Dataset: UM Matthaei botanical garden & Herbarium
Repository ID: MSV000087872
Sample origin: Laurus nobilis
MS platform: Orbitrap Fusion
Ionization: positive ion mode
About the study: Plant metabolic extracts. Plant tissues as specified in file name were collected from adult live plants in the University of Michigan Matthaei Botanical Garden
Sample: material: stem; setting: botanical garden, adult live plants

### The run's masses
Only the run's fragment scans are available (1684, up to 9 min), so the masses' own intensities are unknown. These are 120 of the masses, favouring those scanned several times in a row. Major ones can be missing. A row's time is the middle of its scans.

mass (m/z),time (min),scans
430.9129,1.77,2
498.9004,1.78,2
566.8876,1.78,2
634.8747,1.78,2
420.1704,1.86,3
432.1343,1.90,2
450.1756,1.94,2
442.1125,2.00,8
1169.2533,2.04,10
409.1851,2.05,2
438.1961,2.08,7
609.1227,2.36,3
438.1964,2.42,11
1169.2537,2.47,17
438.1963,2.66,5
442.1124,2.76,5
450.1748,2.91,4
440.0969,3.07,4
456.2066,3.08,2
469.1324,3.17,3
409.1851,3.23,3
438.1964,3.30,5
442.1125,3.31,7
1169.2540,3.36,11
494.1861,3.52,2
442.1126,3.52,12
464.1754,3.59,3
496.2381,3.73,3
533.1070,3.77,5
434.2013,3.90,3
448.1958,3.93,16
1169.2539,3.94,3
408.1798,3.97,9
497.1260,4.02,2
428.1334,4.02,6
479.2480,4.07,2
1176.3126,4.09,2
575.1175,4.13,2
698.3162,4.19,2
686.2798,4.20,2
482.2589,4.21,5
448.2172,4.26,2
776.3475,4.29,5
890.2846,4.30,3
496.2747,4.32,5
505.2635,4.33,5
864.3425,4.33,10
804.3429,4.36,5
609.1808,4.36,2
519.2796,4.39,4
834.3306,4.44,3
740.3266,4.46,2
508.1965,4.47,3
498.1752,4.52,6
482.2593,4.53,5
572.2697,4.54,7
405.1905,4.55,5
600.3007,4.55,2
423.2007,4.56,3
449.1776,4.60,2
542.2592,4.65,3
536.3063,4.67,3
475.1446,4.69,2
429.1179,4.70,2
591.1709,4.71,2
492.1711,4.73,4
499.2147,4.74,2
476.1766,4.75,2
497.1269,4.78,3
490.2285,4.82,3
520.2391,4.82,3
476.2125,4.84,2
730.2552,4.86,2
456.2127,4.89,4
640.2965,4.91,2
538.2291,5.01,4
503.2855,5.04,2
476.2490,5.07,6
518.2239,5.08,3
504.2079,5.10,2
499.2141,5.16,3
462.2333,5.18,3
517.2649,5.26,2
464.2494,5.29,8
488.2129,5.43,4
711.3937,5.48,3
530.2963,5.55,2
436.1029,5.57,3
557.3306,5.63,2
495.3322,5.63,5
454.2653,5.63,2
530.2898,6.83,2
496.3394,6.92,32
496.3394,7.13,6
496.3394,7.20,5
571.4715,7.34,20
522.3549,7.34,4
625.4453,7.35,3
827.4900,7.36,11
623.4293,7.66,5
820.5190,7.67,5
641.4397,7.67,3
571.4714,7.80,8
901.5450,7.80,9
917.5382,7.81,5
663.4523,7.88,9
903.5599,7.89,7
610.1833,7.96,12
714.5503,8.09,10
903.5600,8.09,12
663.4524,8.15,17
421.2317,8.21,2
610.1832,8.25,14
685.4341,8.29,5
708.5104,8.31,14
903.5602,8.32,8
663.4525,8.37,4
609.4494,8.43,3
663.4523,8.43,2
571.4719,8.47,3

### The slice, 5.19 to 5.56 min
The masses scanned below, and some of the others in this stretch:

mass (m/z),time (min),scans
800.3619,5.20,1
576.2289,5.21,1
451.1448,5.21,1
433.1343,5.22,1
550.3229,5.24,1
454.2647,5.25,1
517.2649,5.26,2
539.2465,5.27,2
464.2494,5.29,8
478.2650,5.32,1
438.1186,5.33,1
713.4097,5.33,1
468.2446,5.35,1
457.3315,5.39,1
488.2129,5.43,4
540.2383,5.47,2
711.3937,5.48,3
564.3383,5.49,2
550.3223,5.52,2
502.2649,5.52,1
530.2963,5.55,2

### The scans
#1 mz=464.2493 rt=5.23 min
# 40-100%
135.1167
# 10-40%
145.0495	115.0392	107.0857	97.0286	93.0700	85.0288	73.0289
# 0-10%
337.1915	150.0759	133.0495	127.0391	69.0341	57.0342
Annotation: Ion C21H38NO10+, likely [M+NH4]+ of C21H34O10; structure open. Confidence 0.97. Class: Prenol lipids.
Assigned peaks: 73.0289 C3H5O2+ | 85.0288 C4H5O2+ | 93.0700 C7H9+ | 97.0286 C5H5O2+ | 107.0857 C8H11+ | 115.0392 C5H7O3+ | 127.0391 C6H7O3+ | 133.0495 C5H9O4+ | 135.1167 C10H15+ | 145.0495 C6H9O4+
Possible structures for C21H34O10 [M+NH4]+ (probability): CC1(C)C2CC=C(COC3OC(COC4OCC(O)(CO)C4O)C(O)C(O)C3O)C1C2, p=0.07 | CC1(C)C2CC=C(COC3OC(COC4OC(CO)C(O)C4O)C(O)C(O)C3O)C1C2, p=0.06 | CC1(C)C2C=C(COC3OC(COC4OCC(O)(CO)C4O)C(O)C(O)C3O)CC1C2, p=0.06 | CC1(C)C2CC=C(COC3OC(COC4OCC(O)C(O)C4O)C(O)C(O)C3O)C1C2, p=0.05 | other, p=0.76

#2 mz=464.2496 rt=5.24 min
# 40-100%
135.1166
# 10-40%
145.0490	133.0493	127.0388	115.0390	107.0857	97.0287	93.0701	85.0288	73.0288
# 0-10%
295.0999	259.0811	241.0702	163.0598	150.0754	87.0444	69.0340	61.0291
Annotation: Ion C21H38NO10+, likely [M+NH4]+ of C21H34O10; structure open. Confidence 0.99.
Assigned peaks: 61.0291 C2H5O2+ | 69.0340 C4H5O+ | 73.0288 C3H5O2+ | 85.0288 C4H5O2+ | 87.0444 C4H7O2+ | 93.0701 C7H9+ | 97.0287 C5H5O2+ | 107.0857 C8H11+ | 115.0390 C5H7O3+ | 127.0388 C6H7O3+ | 133.0493 C5H9O4+ | 135.1166 C10H15+ | 145.0490 C6H9O4+ | 150.0754 C5H12NO4+ | 163.0598 C6H11O5+ | 259.0811 C11H15O7+
Possible structures for C21H34O10 [M+NH4]+ (probability): CC1(C)C2CC=C(COC3OC(COC4OCC(O)(CO)C4O)C(O)C(O)C3O)C1C2, p=0.07 | CC1(C)C2CC=C(COC3OC(COC4OC(CO)C(O)C4O)C(O)C(O)C3O)C1C2, p=0.06 | CC1(C)C2C=C(COC3OC(COC4OCC(O)(CO)C4O)C(O)C(O)C3O)CC1C2, p=0.06 | CC1(C)C2CC=C(COC3OC(COC4OCC(O)C(O)C4O)C(O)C(O)C3O)C1C2, p=0.05 | other, p=0.76

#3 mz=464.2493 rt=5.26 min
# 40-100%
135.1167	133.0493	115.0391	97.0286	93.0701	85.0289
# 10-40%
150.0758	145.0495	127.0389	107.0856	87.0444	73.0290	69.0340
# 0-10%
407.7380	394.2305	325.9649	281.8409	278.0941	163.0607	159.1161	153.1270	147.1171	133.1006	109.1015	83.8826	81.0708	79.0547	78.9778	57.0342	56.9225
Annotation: Ion C21H38NO10+, likely [M+NH4]+ of C21H34O10; structure open. Confidence 0.99.
Assigned peaks: 57.0342 C3H5O+ | 69.0340 C4H5O+ | 73.0290 C3H5O2+ | 79.0547 C6H7+ | 81.0708 C6H9+ | 85.0289 C4H5O2+ | 87.0444 C4H7O2+ | 93.0701 C7H9+ | 97.0286 C5H5O2+ | 107.0856 C8H11+ | 109.1015 C8H13+ | 115.0391 C5H7O3+ | 127.0389 C6H7O3+ | 133.0493 C5H9O4+ | 133.1006 C10H13+ | 135.1167 C10H15+ | 145.0495 C6H9O4+ | 147.1171 C11H15+ | 150.0758 C5H12NO4+ | 153.1270 C10H17O+ | 163.0607 C6H11O5+
Possible structures for C21H34O10 [M+NH4]+ (probability): CC1(C)C2CC=C(COC3OC(COC4OCC(O)(CO)C4O)C(O)C(O)C3O)C1C2, p=0.07 | CC1(C)C2CC=C(COC3OC(COC4OC(CO)C(O)C4O)C(O)C(O)C3O)C1C2, p=0.06 | CC1(C)C2C=C(COC3OC(COC4OCC(O)(CO)C4O)C(O)C(O)C3O)CC1C2, p=0.06 | CC1(C)C2CC=C(COC3OC(COC4OCC(O)C(O)C4O)C(O)C(O)C3O)C1C2, p=0.05 | other, p=0.76

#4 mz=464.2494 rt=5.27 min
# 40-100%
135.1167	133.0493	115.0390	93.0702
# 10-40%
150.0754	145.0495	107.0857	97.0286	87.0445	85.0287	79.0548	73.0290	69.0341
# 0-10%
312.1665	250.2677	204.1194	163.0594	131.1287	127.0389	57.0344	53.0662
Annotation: Ion C21H38NO10+, likely [M+NH4]+ of C21H34O10; structure open. Confidence 0.99.
Assigned peaks: 57.0344 C3H5O+ | 69.0341 C4H5O+ | 73.0290 C3H5O2+ | 79.0548 C6H7+ | 85.0287 C4H5O2+ | 87.0445 C4H7O2+ | 93.0702 C7H9+ | 97.0286 C5H5O2+ | 107.0857 C8H11+ | 115.0390 C5H7O3+ | 127.0389 C6H7O3+ | 133.0493 C5H9O4+ | 135.1167 C10H15+ | 145.0495 C6H9O4+ | 150.0754 C5H12NO4+ | 163.0594 C6H11O5+ | 312.1665 C12H26NO8+
Possible structures for C21H34O10 [M+NH4]+ (probability): CC1(C)C2CC=C(COC3OC(COC4OCC(O)(CO)C4O)C(O)C(O)C3O)C1C2, p=0.07 | CC1(C)C2CC=C(COC3OC(COC4OC(CO)C(O)C4O)C(O)C(O)C3O)C1C2, p=0.06 | CC1(C)C2C=C(COC3OC(COC4OCC(O)(CO)C4O)C(O)C(O)C3O)CC1C2, p=0.06 | CC1(C)C2CC=C(COC3OC(COC4OCC(O)C(O)C4O)C(O)C(O)C3O)C1C2, p=0.05 | other, p=0.76

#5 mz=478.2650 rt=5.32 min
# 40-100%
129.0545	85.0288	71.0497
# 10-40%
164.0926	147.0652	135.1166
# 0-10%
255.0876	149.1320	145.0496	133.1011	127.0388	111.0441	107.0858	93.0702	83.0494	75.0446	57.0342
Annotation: Ion C22H40NO10+, likely [M+NH4]+ of C22H36O10; structure open. Confidence 0.99.
Assigned peaks: 57.0342 C3H5O+ | 71.0497 C4H7O+ | 75.0446 C3H7O2+ | 83.0494 C5H7O+ | 85.0288 C4H5O2+ | 93.0702 C7H9+ | 107.0858 C8H11+ | 111.0441 C6H7O2+ | 127.0388 C6H7O3+ | 129.0545 C6H9O3+ | 133.1011 C10H13+ | 135.1166 C10H15+ | 145.0496 C6H9O4+ | 147.0652 C6H11O4+ | 164.0926 C6H14NO4+
Possible structures for C22H36O10 [M+NH4]+ (probability): CC1OC(OCC2OC(OCC3=CCC4CC3C4(C)C)C(O)C(O)C2O)C(O)C(O)C1O (in silico), p=0.12 | C=C1C(OC2OC(COC3OC(C)C(O)C(O)C3O)C(O)C(O)C2O)CC2CC1C2(C)C, p=0.10 | other, p=0.78

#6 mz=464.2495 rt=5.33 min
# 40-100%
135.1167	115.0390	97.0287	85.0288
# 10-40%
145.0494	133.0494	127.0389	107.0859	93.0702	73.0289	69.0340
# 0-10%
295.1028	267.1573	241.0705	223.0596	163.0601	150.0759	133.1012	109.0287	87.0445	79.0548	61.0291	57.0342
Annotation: Ion C21H38NO10+, likely [M+NH4]+ of C21H34O10; structure open. Confidence 0.99.
Assigned peaks: 57.0342 C3H5O+ | 69.0340 C4H5O+ | 73.0289 C3H5O2+ | 79.0548 C6H7+ | 85.0288 C4H5O2+ | 87.0445 C4H7O2+ | 93.0702 C7H9+ | 97.0287 C5H5O2+ | 107.0859 C8H11+ | 109.0287 C6H5O2+ | 115.0390 C5H7O3+ | 127.0389 C6H7O3+ | 133.0494 C5H9O4+ | 133.1012 C10H13+ | 135.1167 C10H15+ | 145.0494 C6H9O4+ | 150.0759 C5H12NO4+ | 163.0601 C6H11O5+ | 223.0596 C11H11O5+ | 241.0705 C11H13O6+
Possible structures for C21H34O10 [M+NH4]+ (probability): CC1(C)C2CC=C(COC3OC(COC4OCC(O)(CO)C4O)C(O)C(O)C3O)C1C2, p=0.07 | CC1(C)C2CC=C(COC3OC(COC4OC(CO)C(O)C4O)C(O)C(O)C3O)C1C2, p=0.06 | CC1(C)C2C=C(COC3OC(COC4OCC(O)(CO)C4O)C(O)C(O)C3O)CC1C2, p=0.06 | CC1(C)C2CC=C(COC3OC(COC4OCC(O)C(O)C4O)C(O)C(O)C3O)C1C2, p=0.05 | other, p=0.76

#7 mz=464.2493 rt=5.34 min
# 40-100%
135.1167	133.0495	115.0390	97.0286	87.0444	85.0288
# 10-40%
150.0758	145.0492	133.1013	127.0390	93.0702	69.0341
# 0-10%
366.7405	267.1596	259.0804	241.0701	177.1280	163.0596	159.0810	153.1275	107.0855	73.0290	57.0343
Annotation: Ion C21H38NO10+, likely [M+NH4]+ of C21H34O10; structure open. Confidence 0.99.
Assigned peaks: 57.0343 C3H5O+ | 69.0341 C4H5O+ | 73.0290 C3H5O2+ | 85.0288 C4H5O2+ | 87.0444 C4H7O2+ | 93.0702 C7H9+ | 97.0286 C5H5O2+ | 107.0855 C8H11+ | 115.0390 C5H7O3+ | 127.0390 C6H7O3+ | 133.0495 C5H9O4+ | 133.1013 C10H13+ | 135.1167 C10H15+ | 145.0492 C6H9O4+ | 150.0758 C5H12NO4+ | 153.1275 C10H17O+ | 163.0596 C6H11O5+ | 267.1596 C15H23O4+
Possible structures for C21H34O10 [M+NH4]+ (probability): CC1(C)C2CC=C(COC3OC(COC4OCC(O)(CO)C4O)C(O)C(O)C3O)C1C2, p=0.07 | CC1(C)C2CC=C(COC3OC(COC4OC(CO)C(O)C4O)C(O)C(O)C3O)C1C2, p=0.06 | CC1(C)C2C=C(COC3OC(COC4OCC(O)(CO)C4O)C(O)C(O)C3O)CC1C2, p=0.06 | CC1(C)C2CC=C(COC3OC(COC4OCC(O)C(O)C4O)C(O)C(O)C3O)C1C2, p=0.05 | other, p=0.76

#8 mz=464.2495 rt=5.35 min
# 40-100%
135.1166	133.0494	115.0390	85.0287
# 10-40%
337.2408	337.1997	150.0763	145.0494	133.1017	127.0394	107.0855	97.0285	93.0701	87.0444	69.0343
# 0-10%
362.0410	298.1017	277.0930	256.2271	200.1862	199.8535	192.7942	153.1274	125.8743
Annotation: Ion C21H38NO10+, likely [M+NH4]+ of C21H34O10; structure open. Confidence 0.97.
Assigned peaks: 69.0343 C4H5O+ | 85.0287 C4H5O2+ | 87.0444 C4H7O2+ | 93.0701 C7H9+ | 97.0285 C5H5O2+ | 107.0855 C8H11+ | 115.0390 C5H7O3+ | 127.0394 C6H7O3+ | 133.0494 C5H9O4+ | 133.1017 C10H13+ | 135.1166 C10H15+ | 145.0494 C6H9O4+ | 150.0763 C5H12NO4+ | 153.1274 C10H17O+ | 277.0930 C11H17O8+ | 337.1997 C19H29O5+
Possible structures for C21H34O10 [M+NH4]+ (probability): CC1(C)C2CC=C(COC3OC(COC4OCC(O)(CO)C4O)C(O)C(O)C3O)C1C2, p=0.07 | CC1(C)C2CC=C(COC3OC(COC4OC(CO)C(O)C4O)C(O)C(O)C3O)C1C2, p=0.06 | CC1(C)C2C=C(COC3OC(COC4OCC(O)(CO)C4O)C(O)C(O)C3O)CC1C2, p=0.06 | CC1(C)C2CC=C(COC3OC(COC4OCC(O)C(O)C4O)C(O)C(O)C3O)C1C2, p=0.05 | other, p=0.76

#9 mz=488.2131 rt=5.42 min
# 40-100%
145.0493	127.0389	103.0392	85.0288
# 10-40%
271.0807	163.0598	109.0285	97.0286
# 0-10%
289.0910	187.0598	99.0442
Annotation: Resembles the [M+NH4]+ spectrum of 2-(hydroxymethyl)-6-[[3,4,5-trihydroxy-6-(4-prop-2-enylphenoxy)oxan-2-yl]methoxy]oxane-3,4,5-triol (C=CCc1ccc(OC2OC(COC3OC(CO)C(O)C(O)C3O)C(O)C(O)C2O)cc1, m/z 476.2126); the precursor differs by +C. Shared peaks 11, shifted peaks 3. Formula C22H30O11, [M+NH4]+. Treat the relationship as a lead only.
Assigned peaks: 85.0288 C4H5O2+ | 97.0286 C5H5O2+ | 99.0442 C5H7O2+ | 103.0392 C4H7O3+ | 109.0285 C6H5O2+ | 127.0389 C6H7O3+ | 145.0493 C6H9O4+ | 163.0598 C6H11O5+ | 271.0807 C12H15O7+ | 289.0910 C12H17O8+

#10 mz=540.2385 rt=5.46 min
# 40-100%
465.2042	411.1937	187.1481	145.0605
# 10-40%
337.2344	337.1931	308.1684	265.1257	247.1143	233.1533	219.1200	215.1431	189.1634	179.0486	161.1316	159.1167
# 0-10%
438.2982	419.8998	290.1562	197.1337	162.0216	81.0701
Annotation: Formula C25H37N3O8S, ion [M+H]+. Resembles Inunolide-Glutathione (CC1=CCC2C(CC(C)=CCC1)OC(=O)C2CSCC(NC(=O)CCC(N)C(=O)O)C(=O)NCC(=O)O) but not peak for peak; possibly an isomer.
Assigned peaks: 81.0701 C6H9+ | 145.0605 C5H9N2O3+ | 159.1167 C12H15+ | 161.1316 C12H17+ | 162.0216 C5H8NO3S+ | 187.1481 C14H19+ | 189.1634 C14H21+ | 197.1337 C15H17+ | 215.1431 C15H19O+ | 219.1200 C14H19S+ | 247.1143 C15H19OS+ | 265.1257 C15H21O2S+ | 290.1562 C17H24NOS+ | 411.1937 C20H31N2O5S+ | 465.2042 C23H33N2O6S+ loss of C2H5NO2

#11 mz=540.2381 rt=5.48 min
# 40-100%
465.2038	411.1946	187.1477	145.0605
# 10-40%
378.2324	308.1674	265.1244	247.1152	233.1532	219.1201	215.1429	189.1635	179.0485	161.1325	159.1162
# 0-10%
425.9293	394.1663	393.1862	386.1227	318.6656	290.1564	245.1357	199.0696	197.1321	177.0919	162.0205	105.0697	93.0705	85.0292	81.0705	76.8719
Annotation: C25H37N3O8S, [M+H]+: Inunolide-Glutathione or an isomer (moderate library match). C(SCC1C(=O)OC2CC(C)=CCCC(C)=CCC21)C(NC(=O)CCC(N)C(=O)O)C(=O)NCC(=O)O.
Assigned peaks: 81.0705 C6H9+ | 93.0705 C7H9+ | 105.0697 C8H9+ | 145.0605 C5H9N2O3+ | 159.1162 C12H15+ | 161.1325 C12H17+ | 187.1477 C14H19+ | 189.1635 C14H21+ | 197.1321 C15H17+ | 215.1429 C15H19O+ | 219.1201 C14H19S+ | 247.1152 C15H19OS+ | 290.1564 C17H24NOS+ | 308.1674 C17H26NO2S+ | 411.1946 C20H31N2O5S+ | 465.2038 C23H33N2O6S+ loss of C2H5NO2

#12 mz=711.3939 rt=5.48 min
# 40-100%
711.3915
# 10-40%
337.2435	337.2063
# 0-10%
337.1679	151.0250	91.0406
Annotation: C40H49F2N8O2+ fits the precursor's mass; [M+H]+ of C40H48F2N8O2. Structure not assigned.
Assigned peaks: 151.0250 C5H3N4O2+ | 337.2063 C22H26FN2+ | 337.2435 C20H31F2N2+ | 711.3915 C40H49F2N8O2+ precursor

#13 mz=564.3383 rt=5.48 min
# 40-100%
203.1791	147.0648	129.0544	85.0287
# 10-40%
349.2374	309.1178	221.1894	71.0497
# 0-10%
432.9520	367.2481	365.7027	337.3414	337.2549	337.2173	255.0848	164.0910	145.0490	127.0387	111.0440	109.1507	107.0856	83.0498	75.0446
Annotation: Ion C27H50NO11+, likely [M+NH4]+ of C27H46O11; structure open. Confidence 0.95.
Assigned peaks: 71.0497 C4H7O+ | 75.0446 C3H7O2+ | 83.0498 C5H7O+ | 85.0287 C4H5O2+ | 107.0856 C8H11+ | 111.0440 C6H7O2+ | 127.0387 C6H7O3+ | 129.0544 C6H9O3+ | 145.0490 C6H9O4+ | 147.0648 C6H11O4+ | 164.0910 C6H14NO4+ | 203.1791 C15H23+ | 221.1894 C15H25O+ | 255.0848 C12H15O6+ | 309.1178 C12H21O9+ | 367.2481 C21H35O5+

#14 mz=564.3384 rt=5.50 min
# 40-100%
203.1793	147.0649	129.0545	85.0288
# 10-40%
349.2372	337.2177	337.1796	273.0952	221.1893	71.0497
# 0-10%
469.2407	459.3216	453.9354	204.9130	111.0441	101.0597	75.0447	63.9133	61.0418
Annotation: Ion C27H50NO11+, likely [M+NH4]+ of C27H46O11; structure open. Confidence 0.91.
Assigned peaks: 71.0497 C4H7O+ | 75.0447 C3H7O2+ | 85.0288 C4H5O2+ | 101.0597 C5H9O2+ | 111.0441 C6H7O2+ | 129.0545 C6H9O3+ | 147.0649 C6H11O4+ | 203.1793 C15H23+ | 221.1893 C15H25O+ | 273.0952 C12H17O7+ | 469.2407 C24H37O9+

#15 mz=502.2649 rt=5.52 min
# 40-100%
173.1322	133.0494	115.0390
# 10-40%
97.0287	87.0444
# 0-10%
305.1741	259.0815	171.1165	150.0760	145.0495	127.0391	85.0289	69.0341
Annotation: Ion C24H40NO10+, likely [M+NH4]+ of C24H36O10; structure open. Confidence 0.99.
Assigned peaks: 69.0341 C4H5O+ | 85.0289 C4H5O2+ | 87.0444 C4H7O2+ | 97.0287 C5H5O2+ | 115.0390 C5H7O3+ | 127.0391 C6H7O3+ | 133.0494 C5H9O4+ | 145.0495 C6H9O4+ | 150.0760 C5H12NO4+ | 171.1165 C13H15+ | 173.1322 C13H17+ | 305.1741 C18H25O4+

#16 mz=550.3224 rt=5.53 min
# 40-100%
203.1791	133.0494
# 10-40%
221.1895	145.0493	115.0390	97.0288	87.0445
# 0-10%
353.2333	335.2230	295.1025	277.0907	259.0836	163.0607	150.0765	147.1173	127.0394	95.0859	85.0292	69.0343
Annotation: Ion C26H48NO11+, likely [M+NH4]+ of C26H44O11; structure open. Confidence 0.99. Class: Prenol lipids.
Assigned peaks: 85.0292 C4H5O2+ | 87.0445 C4H7O2+ | 95.0859 C7H11+ | 97.0288 C5H5O2+ | 115.0390 C5H7O3+ | 127.0394 C6H7O3+ | 133.0494 C5H9O4+ | 145.0493 C6H9O4+ | 147.1173 C11H15+ | 150.0765 C5H12NO4+ | 163.0607 C6H11O5+ | 203.1791 C15H23+ | 221.1895 C15H25O+ | 277.0907 C11H17O8+ | 295.1025 C11H19O9+ | 353.2333 C20H33O5+

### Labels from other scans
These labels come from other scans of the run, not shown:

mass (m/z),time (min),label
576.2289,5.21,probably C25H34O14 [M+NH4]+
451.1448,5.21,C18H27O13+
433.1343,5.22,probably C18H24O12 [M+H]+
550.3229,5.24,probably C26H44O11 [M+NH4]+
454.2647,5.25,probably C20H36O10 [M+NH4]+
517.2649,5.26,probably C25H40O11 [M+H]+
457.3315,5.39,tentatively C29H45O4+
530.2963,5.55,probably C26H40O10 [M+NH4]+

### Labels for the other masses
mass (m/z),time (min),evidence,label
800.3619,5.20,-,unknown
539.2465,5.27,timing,probably [M+Na]+ of the molecule that gives 517.2649 (C25H40O11)
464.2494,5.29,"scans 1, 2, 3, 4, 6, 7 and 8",probably C21H34O10 [M+NH4]+
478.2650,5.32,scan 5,probably C22H36O10 [M+NH4]+
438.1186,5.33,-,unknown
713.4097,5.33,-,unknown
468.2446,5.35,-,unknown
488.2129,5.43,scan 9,probably C22H30O11 [M+NH4]+
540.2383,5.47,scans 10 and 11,"tentatively Inunolide-Glutathione or an isomer, C25H37N3O8S [M+H]+"
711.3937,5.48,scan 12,probably C40H48F2N8O2 [M+H]+
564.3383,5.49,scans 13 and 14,probably C27H46O11 [M+NH4]+
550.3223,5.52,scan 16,probably C26H44O11 [M+NH4]+
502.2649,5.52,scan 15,probably C24H36O10 [M+NH4]+

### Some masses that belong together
- At 5.26 min, 2 masses probably come from one molecule, C25H40O11: 517.2649 [M+H]+ and 539.2465 [M+Na]+.